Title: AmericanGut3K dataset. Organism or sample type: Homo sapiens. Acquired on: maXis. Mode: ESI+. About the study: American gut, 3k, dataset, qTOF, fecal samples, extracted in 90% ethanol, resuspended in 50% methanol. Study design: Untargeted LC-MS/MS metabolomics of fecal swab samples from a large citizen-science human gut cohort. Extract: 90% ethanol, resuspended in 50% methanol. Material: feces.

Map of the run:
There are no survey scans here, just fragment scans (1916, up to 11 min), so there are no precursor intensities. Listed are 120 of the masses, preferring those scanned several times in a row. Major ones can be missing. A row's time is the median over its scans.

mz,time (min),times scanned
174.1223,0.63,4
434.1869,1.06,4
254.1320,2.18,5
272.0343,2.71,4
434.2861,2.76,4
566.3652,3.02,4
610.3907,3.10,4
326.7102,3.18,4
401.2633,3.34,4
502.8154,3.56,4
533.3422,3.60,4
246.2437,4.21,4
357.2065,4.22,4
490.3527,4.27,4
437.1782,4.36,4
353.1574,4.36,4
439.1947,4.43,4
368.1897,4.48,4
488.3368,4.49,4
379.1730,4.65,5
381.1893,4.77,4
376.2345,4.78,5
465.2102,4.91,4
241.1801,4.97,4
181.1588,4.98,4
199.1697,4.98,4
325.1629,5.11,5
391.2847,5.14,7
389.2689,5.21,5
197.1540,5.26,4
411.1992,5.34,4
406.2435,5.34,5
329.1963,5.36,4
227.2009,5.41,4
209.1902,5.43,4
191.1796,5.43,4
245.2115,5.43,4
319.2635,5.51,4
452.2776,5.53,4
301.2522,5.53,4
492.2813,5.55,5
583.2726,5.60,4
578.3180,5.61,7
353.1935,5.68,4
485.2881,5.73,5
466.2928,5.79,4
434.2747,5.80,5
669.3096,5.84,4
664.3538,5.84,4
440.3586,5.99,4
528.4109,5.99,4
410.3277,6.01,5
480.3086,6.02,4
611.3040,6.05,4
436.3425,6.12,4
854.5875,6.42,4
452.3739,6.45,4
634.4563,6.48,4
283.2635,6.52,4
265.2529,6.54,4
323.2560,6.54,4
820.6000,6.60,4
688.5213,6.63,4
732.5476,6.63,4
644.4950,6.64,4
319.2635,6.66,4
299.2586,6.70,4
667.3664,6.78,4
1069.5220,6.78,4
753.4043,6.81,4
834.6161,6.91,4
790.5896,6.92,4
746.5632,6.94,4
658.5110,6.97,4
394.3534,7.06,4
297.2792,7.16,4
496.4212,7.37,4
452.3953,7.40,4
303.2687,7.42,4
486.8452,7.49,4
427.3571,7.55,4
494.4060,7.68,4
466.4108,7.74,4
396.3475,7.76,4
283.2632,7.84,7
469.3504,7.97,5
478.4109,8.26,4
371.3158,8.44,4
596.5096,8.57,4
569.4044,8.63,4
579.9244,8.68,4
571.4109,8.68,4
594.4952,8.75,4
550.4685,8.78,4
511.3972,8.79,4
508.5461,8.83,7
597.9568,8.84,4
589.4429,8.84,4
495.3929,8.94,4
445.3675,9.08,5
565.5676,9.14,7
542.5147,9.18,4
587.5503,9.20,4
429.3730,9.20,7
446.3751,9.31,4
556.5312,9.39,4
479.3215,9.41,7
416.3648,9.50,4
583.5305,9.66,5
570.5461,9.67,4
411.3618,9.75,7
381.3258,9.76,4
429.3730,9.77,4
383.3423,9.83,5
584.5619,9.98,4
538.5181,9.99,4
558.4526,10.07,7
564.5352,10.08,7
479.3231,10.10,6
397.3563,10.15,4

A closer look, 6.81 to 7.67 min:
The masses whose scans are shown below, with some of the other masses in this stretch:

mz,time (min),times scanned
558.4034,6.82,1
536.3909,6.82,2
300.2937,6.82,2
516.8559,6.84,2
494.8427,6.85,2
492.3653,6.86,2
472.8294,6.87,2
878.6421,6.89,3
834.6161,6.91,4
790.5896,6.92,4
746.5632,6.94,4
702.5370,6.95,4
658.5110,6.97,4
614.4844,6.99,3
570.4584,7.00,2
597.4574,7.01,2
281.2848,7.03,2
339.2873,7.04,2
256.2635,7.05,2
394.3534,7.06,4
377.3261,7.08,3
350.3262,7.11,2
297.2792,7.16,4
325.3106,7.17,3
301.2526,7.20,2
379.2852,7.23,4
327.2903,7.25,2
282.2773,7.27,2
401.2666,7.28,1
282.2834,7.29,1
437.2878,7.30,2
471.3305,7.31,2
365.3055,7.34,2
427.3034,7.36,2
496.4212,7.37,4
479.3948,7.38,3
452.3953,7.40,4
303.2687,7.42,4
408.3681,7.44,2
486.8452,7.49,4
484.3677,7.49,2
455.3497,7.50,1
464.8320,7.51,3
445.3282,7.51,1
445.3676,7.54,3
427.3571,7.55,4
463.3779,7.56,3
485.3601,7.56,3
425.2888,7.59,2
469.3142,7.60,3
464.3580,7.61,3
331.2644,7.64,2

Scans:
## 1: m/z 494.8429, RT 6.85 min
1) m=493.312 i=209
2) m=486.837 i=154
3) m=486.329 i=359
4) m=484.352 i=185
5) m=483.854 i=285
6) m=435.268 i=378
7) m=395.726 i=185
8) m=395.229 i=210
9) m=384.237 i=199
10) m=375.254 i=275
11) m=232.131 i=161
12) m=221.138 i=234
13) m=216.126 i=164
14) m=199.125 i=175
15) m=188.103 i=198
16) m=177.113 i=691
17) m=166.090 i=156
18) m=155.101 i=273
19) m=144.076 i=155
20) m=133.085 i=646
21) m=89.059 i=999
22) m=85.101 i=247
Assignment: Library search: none. No formula scored well. Low-mass fragments fit 89.059 C4H9O2+, 85.101 C6H13+. Often a marker: 89.059 (polyethylene glycol unit); isomers are possible.

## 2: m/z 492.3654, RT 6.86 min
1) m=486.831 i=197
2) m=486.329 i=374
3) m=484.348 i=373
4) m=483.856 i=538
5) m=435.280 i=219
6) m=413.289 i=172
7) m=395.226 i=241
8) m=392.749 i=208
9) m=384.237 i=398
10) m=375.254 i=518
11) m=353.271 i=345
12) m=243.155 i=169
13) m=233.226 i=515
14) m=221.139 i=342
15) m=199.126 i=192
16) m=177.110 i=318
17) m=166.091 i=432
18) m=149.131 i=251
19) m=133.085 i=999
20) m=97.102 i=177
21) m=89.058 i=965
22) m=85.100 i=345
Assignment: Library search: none. No formula scored well. Low-mass fragments fit 97.102 C7H13+.

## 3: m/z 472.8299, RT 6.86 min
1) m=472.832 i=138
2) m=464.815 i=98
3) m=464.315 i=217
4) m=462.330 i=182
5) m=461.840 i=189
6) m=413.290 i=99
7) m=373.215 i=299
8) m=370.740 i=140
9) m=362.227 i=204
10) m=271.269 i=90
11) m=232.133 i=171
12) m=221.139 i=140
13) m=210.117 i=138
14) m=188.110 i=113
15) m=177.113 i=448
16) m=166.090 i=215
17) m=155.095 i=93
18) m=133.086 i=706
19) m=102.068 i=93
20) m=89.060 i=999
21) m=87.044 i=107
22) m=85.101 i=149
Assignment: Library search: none. No formula scored well. Low-mass fragments fit 89.060 C4H9O2+, 87.044 C4H7O2+, 85.101 C6H13+. Often a marker: 89.060 (polyethylene glycol unit); isomers are possible.

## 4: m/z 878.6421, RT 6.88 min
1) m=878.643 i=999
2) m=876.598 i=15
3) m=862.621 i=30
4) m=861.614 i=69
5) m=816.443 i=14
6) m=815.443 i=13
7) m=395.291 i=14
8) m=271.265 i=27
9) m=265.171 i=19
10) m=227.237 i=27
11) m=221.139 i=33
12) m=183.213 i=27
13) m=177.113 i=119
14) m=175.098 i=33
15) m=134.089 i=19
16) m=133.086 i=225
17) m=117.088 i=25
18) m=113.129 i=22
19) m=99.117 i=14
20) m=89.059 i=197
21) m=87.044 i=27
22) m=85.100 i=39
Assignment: Best ion formula, uncertain: C43H92NO16+.
Structure candidates for C43H88O16 [M+NH4]+, most likely first: 0.36 CCCCCCCCCCCCCOCCOCCOCCOCCOCCOCCOCCOCCOCCOCCOCCOCCOCCOCCOCCO | 0.07 CC(C)CCCCCCCCCCOCCOCCOCCOCCOCCOCCOCCOCCOCCOCCOCCOCCOCCOCCOCCO | 0.57 none of these

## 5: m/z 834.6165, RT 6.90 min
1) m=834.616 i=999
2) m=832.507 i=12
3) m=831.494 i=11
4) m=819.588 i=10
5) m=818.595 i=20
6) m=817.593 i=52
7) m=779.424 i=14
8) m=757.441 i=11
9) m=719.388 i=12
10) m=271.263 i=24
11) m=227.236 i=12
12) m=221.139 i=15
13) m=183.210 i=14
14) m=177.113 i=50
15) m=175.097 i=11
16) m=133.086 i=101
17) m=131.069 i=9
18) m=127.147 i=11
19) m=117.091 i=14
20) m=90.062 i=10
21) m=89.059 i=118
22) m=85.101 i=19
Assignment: Tentatively CCCCCCCCCCCCCOCCOCCOCCOCCOCCOCCOCCOCCOCCOCCOCCOCCOCCOCCO or a related isomer (C41H84O15, [M+NH4]+). Class: Organooxygen compounds.
Structure candidates for C41H84O15 [M+NH4]+, most likely first: 0.37 CCCCCCCCCCCCCOCCOCCOCCOCCOCCOCCOCCOCCOCCOCCOCCOCCOCCOCCO | 0.05 CC(C)CCCCCCCCCCOCCOCCOCCOCCOCCOCCOCCOCCOCCOCCOCCOCCOCCOCCO | 0.58 none of these

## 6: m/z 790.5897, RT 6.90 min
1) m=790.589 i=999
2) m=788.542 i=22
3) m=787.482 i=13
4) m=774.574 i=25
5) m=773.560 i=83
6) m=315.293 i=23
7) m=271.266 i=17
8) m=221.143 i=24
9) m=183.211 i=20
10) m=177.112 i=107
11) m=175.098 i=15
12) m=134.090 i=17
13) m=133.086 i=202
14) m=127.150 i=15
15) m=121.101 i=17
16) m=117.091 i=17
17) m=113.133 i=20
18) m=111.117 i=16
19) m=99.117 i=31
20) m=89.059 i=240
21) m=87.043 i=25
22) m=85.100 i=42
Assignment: C39H84NO14+; most likely C39H80O14 as [M+NH4]+. No structure assigned. Class: Organooxygen compounds.
Structure candidates for C39H80O14 [M+NH4]+, most likely first: 0.37 CCCCCCCCCCCCCOCCOCCOCCOCCOCCOCCOCCOCCOCCOCCOCCOCCOCCO | 0.06 CC(C)CCCCCCCCCCOCCOCCOCCOCCOCCOCCOCCOCCOCCOCCOCCOCCOCCO | 0.57 none of these

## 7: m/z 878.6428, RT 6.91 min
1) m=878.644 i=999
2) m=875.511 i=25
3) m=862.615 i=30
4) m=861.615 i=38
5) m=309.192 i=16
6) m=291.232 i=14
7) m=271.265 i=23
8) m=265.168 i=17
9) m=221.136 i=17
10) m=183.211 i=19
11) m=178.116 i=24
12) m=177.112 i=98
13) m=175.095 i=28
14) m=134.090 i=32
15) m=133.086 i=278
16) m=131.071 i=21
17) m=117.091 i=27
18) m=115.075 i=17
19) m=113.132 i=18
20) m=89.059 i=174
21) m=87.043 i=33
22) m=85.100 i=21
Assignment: Best ion formula, uncertain: C43H92NO16+.
Structure candidates for C43H88O16 [M+NH4]+, most likely first: 0.36 CCCCCCCCCCCCCOCCOCCOCCOCCOCCOCCOCCOCCOCCOCCOCCOCCOCCOCCOCCO | 0.07 CC(C)CCCCCCCCCCOCCOCCOCCOCCOCCOCCOCCOCCOCCOCCOCCOCCOCCOCCOCCO | 0.57 none of these

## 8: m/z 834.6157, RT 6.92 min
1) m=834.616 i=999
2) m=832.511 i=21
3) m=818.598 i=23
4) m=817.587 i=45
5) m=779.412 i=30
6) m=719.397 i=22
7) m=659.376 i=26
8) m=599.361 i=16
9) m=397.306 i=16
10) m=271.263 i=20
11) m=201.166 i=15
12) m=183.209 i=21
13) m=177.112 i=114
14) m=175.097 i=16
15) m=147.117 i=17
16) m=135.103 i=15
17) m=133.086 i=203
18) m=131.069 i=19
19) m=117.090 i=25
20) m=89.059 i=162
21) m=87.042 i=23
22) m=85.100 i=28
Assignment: Tentatively CCCCCCCCCCCCCOCCOCCOCCOCCOCCOCCOCCOCCOCCOCCOCCOCCOCCOCCO or a related isomer (C41H84O15, [M+NH4]+). Class: Organooxygen compounds.
Structure candidates for C41H84O15 [M+NH4]+, most likely first: 0.37 CCCCCCCCCCCCCOCCOCCOCCOCCOCCOCCOCCOCCOCCOCCOCCOCCOCCOCCO | 0.05 CC(C)CCCCCCCCCCOCCOCCOCCOCCOCCOCCOCCOCCOCCOCCOCCOCCOCCOCCO | 0.58 none of these

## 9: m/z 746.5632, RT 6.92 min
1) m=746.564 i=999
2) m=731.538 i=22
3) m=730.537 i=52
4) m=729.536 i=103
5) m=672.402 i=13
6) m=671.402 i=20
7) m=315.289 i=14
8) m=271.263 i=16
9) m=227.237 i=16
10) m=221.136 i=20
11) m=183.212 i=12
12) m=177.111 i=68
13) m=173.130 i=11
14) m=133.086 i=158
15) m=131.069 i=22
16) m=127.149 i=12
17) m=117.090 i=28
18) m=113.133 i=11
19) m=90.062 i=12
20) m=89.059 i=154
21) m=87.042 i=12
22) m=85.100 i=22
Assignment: C37H80NO13+; most likely C37H76O13 as [M+NH4]+. No structure assigned. This scan alone may not settle the call.
Structure candidates for C37H76O13 [M+NH4]+, most likely first: 0.14 CCCCCCCCCCCCCOCCOCCOCCOCCOCCOCCOCCOCCOCCOCCOCCOCCO | 0.86 none of these

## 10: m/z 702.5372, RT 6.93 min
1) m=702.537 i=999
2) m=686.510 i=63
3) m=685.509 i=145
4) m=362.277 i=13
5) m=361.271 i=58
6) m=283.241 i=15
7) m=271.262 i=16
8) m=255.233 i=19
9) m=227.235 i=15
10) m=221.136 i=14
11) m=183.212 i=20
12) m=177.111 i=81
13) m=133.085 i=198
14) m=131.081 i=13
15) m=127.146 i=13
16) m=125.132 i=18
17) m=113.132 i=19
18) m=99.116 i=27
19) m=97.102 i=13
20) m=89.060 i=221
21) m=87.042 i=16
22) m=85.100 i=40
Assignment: Peaks explained: 685.509 C35H73O12+, 89.060 C4H9O2+. Tentatively CCCCCCCCCCCCCOCCOCCOCCOCCOCCOCCOCCOCCOCCOCCOCCO or a related isomer (C35H72O12, [M+NH4]+). Class: Organooxygen compounds.
Structure candidates for C35H72O12 [M+NH4]+, most likely first: 0.41 CCCCCCCCCCCCCOCCOCCOCCOCCOCCOCCOCCOCCOCCOCCOCCO | 0.07 CC(C)CCCCCCCCCCOCCOCCOCCOCCOCCOCCOCCOCCOCCOCCOCCO | 0.52 none of these

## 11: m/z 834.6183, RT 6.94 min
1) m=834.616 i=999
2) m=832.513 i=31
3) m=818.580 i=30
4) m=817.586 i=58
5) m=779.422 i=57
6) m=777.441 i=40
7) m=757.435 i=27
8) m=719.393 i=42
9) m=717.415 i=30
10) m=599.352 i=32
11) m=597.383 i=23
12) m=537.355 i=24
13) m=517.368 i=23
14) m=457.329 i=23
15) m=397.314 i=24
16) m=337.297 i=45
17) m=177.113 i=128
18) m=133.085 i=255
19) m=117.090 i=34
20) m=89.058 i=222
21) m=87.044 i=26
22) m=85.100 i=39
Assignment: Best ion formula, uncertain: C41H88NO15+. This scan alone may not settle the call.

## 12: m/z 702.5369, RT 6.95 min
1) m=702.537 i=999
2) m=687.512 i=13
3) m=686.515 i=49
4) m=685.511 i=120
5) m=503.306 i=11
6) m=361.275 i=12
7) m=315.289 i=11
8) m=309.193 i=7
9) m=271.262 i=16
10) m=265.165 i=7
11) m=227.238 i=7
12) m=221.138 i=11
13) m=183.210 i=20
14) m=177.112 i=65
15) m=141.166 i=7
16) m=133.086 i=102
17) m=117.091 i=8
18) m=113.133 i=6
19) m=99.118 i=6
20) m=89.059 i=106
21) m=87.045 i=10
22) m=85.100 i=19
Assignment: Tentatively CCCCCCCCCCCCCOCCOCCOCCOCCOCCOCCOCCOCCOCCOCCOCCO or a related isomer (C35H72O12, [M+NH4]+). Class: Organooxygen compounds.
Structure candidates for C35H72O12 [M+NH4]+, most likely first: 0.41 CCCCCCCCCCCCCOCCOCCOCCOCCOCCOCCOCCOCCOCCOCCOCCO | 0.07 CC(C)CCCCCCCCCCOCCOCCOCCOCCOCCOCCOCCOCCOCCOCCOCCO | 0.52 none of these

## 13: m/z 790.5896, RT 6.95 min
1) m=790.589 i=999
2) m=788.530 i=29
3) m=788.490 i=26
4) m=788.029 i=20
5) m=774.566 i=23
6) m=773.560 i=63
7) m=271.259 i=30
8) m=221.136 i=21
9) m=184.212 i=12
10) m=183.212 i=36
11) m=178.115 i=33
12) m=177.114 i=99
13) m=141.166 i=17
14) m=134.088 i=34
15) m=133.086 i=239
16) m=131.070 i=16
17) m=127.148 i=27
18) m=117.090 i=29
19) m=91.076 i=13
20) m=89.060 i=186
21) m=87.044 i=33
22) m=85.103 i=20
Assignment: Best ion formula, uncertain: C39H84NO14+. This scan alone may not settle the call.

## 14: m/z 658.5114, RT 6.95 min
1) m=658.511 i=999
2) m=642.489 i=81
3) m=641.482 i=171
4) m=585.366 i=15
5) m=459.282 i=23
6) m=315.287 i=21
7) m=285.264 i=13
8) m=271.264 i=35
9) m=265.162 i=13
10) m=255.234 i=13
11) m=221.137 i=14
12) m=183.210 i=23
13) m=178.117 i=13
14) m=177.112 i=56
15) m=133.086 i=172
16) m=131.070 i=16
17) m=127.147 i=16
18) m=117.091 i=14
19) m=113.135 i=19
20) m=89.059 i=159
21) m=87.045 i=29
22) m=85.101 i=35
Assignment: Assigned ions: 641.482 C33H69O11+, 89.059 C4H9O2+, 85.101 C6H13+. Tentatively C13-Alcohol-10-ethoxylate, CCCCCCCCCCCCCOCCOCCOCCOCCOCCOCCOCCOCCOCCOCCO or a related isomer (C33H68O11, [M+NH4]+). Class: Organooxygen compounds.
Structure candidates for C33H68O11 [M+NH4]+, most likely first: 0.40 C13-Alcohol-10-ethoxylate, CCCCCCCCCCCCCOCCOCCOCCOCCOCCOCCOCCOCCOCCOCCO | 0.07 CC(C)CCCCCCCCCCOCCOCCOCCOCCOCCOCCOCCOCCOCCOCCO | 0.53 none of these

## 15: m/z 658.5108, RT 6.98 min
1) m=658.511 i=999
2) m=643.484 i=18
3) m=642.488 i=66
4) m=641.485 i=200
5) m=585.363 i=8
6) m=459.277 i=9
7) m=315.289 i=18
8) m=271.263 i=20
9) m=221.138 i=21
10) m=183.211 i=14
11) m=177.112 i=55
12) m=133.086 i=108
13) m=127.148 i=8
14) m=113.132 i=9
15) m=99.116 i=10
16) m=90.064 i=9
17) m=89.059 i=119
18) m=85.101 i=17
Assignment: Tentatively C13-Alcohol-10-ethoxylate, CCCCCCCCCCCCCOCCOCCOCCOCCOCCOCCOCCOCCOCCOCCO or a related isomer (C33H68O11, [M+NH4]+). Class: Organooxygen compounds.
Structure candidates for C33H68O11 [M+NH4]+, most likely first: 0.40 C13-Alcohol-10-ethoxylate, CCCCCCCCCCCCCOCCOCCOCCOCCOCCOCCOCCOCCOCCOCCO | 0.07 CC(C)CCCCCCCCCCOCCOCCOCCOCCOCCOCCOCCOCCOCCOCCO | 0.53 none of these

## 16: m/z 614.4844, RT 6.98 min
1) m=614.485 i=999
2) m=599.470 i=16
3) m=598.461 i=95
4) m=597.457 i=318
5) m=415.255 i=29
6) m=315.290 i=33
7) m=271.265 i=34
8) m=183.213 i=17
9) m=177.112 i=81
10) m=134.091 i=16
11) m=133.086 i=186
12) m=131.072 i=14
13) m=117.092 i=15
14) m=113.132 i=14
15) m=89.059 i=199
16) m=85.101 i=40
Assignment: Tentatively CCCCCCCCCCCCCOCCOCCOCCOCCOCCOCCOCCOCCOCCO or a related isomer (C31H64O10, [M+NH4]+). Class: Organooxygen compounds.
Structure candidates for C31H64O10 [M+NH4]+, most likely first: 0.37 CCCCCCCCCCCCCOCCOCCOCCOCCOCCOCCOCCOCCOCCO | 0.06 CC(C)CCCCCCCCCCOCCOCCOCCOCCOCCOCCOCCOCCOCCO | 0.04 CCCCCCCCCCC(C)COCCOCCOCCOCCOCCOCCOCCOCCOCCO | 0.53 none of these

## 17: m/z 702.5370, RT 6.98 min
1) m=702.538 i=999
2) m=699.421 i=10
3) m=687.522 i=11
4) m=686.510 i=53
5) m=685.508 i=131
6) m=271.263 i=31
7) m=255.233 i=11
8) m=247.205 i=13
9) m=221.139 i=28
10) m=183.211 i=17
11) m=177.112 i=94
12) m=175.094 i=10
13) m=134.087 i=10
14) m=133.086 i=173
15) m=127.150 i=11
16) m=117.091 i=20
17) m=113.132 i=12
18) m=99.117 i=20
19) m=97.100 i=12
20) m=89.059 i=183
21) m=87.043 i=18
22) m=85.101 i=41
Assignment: Fragments: 685.508 C35H73O12+, 89.059 C4H9O2+. Tentatively CCCCCCCCCCCCCOCCOCCOCCOCCOCCOCCOCCOCCOCCOCCOCCO or a related isomer (C35H72O12, [M+NH4]+). Class: Organooxygen compounds.
Structure candidates for C35H72O12 [M+NH4]+, most likely first: 0.41 CCCCCCCCCCCCCOCCOCCOCCOCCOCCOCCOCCOCCOCCOCCOCCO | 0.07 CC(C)CCCCCCCCCCOCCOCCOCCOCCOCCOCCOCCOCCOCCOCCOCCO | 0.52 none of these

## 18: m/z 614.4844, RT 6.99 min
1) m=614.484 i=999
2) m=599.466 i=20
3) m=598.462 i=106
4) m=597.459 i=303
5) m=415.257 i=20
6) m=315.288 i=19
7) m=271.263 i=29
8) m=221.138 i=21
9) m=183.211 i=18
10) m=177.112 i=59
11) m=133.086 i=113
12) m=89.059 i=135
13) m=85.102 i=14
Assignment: Fragment formulas: 597.459 C31H65O10+, 271.263 C17H35O2+, 221.138 C10H21O5+, 183.211 C13H27+, 89.059 C4H9O2+, 85.102 C6H13+. Tentatively CCCCCCCCCCCCCOCCOCCOCCOCCOCCOCCOCCOCCOCCO or a related isomer (C31H64O10, [M+NH4]+). Class: Organooxygen compounds.
Structure candidates for C31H64O10 [M+NH4]+, most likely first: 0.37 CCCCCCCCCCCCCOCCOCCOCCOCCOCCOCCOCCOCCOCCO | 0.06 CC(C)CCCCCCCCCCOCCOCCOCCOCCOCCOCCOCCOCCOCCO | 0.04 CCCCCCCCCCC(C)COCCOCCOCCOCCOCCOCCOCCOCCOCCO | 0.53 none of these

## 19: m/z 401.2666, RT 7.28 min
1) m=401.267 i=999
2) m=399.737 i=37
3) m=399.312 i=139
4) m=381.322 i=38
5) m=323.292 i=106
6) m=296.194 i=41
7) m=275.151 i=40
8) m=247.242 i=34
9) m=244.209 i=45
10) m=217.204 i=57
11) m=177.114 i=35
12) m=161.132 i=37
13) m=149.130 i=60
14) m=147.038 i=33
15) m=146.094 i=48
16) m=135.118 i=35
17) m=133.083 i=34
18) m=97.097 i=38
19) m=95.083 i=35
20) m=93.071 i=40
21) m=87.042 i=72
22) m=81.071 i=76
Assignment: Best ion formula, uncertain: C23H38NaO4+. Another ion of the same compound would help confirm this.

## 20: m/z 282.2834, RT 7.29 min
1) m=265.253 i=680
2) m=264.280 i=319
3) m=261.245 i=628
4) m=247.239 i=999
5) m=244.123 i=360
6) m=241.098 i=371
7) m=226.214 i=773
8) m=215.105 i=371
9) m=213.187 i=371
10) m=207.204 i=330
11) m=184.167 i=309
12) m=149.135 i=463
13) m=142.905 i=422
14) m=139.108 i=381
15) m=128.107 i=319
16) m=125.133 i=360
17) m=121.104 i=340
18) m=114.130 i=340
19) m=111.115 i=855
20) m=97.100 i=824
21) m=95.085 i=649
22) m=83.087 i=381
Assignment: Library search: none. No formula scored well.

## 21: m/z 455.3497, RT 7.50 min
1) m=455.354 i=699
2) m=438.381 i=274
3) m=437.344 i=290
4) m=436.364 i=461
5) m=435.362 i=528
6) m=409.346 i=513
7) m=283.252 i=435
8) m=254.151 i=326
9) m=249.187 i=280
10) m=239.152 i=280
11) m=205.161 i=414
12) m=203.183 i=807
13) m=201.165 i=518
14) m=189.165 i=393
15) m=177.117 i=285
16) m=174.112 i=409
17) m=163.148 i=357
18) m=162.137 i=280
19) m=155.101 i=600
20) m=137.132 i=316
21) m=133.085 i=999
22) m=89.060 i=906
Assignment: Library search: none. No formula scored well. Low-mass fragments fit 163.148 C12H19+, 137.132 C10H17+, 89.060 C4H9O2+. Often a marker: 89.060 (polyethylene glycol unit); isomers are possible.

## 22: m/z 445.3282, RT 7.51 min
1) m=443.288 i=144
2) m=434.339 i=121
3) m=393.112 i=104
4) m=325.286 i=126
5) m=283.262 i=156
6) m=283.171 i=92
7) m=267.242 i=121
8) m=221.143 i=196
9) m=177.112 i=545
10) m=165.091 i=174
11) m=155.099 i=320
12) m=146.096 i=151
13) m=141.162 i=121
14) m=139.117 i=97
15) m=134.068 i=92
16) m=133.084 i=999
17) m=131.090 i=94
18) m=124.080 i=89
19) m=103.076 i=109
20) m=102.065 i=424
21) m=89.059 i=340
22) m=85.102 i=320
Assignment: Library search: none. No formula scored well. Low-mass fragments fit 146.096 C10H12N+.

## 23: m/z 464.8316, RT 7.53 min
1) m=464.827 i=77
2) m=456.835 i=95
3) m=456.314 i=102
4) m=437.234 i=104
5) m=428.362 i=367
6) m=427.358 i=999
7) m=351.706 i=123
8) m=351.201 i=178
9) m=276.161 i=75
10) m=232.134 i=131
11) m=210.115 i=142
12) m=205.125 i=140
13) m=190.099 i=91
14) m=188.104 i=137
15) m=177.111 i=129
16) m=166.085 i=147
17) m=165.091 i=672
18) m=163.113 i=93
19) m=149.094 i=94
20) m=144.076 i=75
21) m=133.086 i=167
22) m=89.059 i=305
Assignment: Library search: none. No formula scored well. Low-mass fragments fit 165.091 C10H13O2+, 144.076 C5H10N3O2+.

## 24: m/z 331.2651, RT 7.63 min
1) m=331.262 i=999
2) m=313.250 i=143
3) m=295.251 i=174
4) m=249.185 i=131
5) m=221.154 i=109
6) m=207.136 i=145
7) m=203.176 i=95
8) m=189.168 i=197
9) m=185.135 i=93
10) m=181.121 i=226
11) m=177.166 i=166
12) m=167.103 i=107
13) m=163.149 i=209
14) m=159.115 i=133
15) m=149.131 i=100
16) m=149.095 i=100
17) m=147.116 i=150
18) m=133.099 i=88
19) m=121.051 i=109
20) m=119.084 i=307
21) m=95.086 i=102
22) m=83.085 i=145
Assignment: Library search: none. No formula scored well. Low-mass fragments fit 163.149 C12H19+, 121.051 C5H5N4+, 95.086 C7H11+, 83.085 C6H11+.

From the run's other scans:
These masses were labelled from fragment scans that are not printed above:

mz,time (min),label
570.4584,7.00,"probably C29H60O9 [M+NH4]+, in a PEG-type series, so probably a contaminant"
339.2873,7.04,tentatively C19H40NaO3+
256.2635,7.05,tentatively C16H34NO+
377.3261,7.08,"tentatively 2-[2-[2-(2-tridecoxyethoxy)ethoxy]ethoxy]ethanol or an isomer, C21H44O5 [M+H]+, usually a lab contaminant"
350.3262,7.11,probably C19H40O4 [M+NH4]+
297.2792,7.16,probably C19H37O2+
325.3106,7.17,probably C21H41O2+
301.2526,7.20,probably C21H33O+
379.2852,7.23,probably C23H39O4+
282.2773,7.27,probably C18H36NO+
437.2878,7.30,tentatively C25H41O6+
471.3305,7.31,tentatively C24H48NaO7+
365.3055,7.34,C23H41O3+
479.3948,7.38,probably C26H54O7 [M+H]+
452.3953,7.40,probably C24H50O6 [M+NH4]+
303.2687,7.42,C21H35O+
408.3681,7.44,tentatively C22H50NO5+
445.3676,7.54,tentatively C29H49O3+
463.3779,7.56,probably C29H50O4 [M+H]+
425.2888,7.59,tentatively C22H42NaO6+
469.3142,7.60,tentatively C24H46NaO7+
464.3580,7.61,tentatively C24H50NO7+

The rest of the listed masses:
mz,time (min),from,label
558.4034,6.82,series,"probably an ethoxylated polymer, one of a series with steps of C2H4O"
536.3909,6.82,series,"probably an ethoxylated polymer, one of a series with steps of C2H4O"
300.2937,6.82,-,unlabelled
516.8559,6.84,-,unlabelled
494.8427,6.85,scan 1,unlabelled
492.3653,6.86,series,"probably an ethoxylated polymer, one of a series with steps of C2H4O"
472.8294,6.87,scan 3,unlabelled
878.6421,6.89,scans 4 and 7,"tentatively C43H92NO16+, in a PEG-type series, so probably a contaminant"
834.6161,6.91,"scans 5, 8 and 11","tentatively CCCCCCCCCCCCCOCCOCCOCCOCCOCCOCCOCCOCCOCCOCCOCCOCCOCCOCCO or an isomer, C41H84O15 [M+NH4]+, usually a lab contaminant"
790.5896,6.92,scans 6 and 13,"probably C39H80O14 [M+NH4]+, in a PEG-type series, so probably a contaminant"
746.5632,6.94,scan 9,"probably C37H76O13 [M+NH4]+, in a PEG-type series, so probably a contaminant"
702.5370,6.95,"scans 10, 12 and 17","tentatively CCCCCCCCCCCCCOCCOCCOCCOCCOCCOCCOCCOCCOCCOCCOCCO or an isomer, C35H72O12 [M+NH4]+, usually a lab contaminant"
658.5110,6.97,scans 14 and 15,"tentatively C13-Alcohol-10-ethoxylate or an isomer, C33H68O11 [M+NH4]+, usually a lab contaminant"
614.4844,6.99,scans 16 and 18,"tentatively CCCCCCCCCCCCCOCCOCCOCCOCCOCCOCCOCCOCCOCCO or an isomer, C31H64O10 [M+NH4]+, usually a lab contaminant"
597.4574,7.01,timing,"probably [M+H]+ of the molecule that gives 614.4844 (tentatively CCCCCCCCCCCCCOCCOCCOCCOCCOCCOCCOCCOCCOCCO or an isomer), usually a lab contaminant"
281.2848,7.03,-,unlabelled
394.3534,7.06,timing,"probably [M+NH4]+ of the molecule that gives 377.3261 (C21H44O5), usually a lab contaminant"
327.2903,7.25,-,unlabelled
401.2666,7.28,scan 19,tentatively C23H38NaO4+
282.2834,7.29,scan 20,unlabelled
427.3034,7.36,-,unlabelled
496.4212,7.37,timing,probably [M+NH4]+ of the molecule that gives 479.3948 (C26H54O7)
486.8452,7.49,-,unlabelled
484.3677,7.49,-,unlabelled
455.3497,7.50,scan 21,unlabelled
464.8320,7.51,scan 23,unlabelled
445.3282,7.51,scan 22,unlabelled
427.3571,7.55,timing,probably [M+H-2H2O]+ of the molecule that gives 463.3779 (C29H50O4)
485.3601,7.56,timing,probably [M+Na]+ of the molecule that gives 463.3779 (C29H50O4)
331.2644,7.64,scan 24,unlabelled

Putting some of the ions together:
- At 6.99 min, 2 masses probably come from one molecule, tentatively CCCCCCCCCCCCCOCCOCCOCCOCCOCCOCCOCCOCCOCCO or an isomer (C31H64O10), usually a lab contaminant: 614.4844 [M+NH4]+ and 597.4574 [M+H]+.
- At 7.08 min, 2 masses probably come from one molecule, tentatively 2-[2-[2-(2-tridecoxyethoxy)ethoxy]ethoxy]ethanol or an isomer (C21H44O5), usually a lab contaminant: 377.3261 [M+H]+ and 394.3534 [M+NH4]+.
- At 7.38 min, 2 masses probably come from one molecule, C26H54O7: 479.3948 [M+H]+ and 496.4212 [M+NH4]+.
- At 7.56 min, 3 masses probably come from one molecule, C29H50O4: 463.3779 [M+H]+, 485.3601 [M+Na]+ and 427.3571 [M+H-2H2O]+.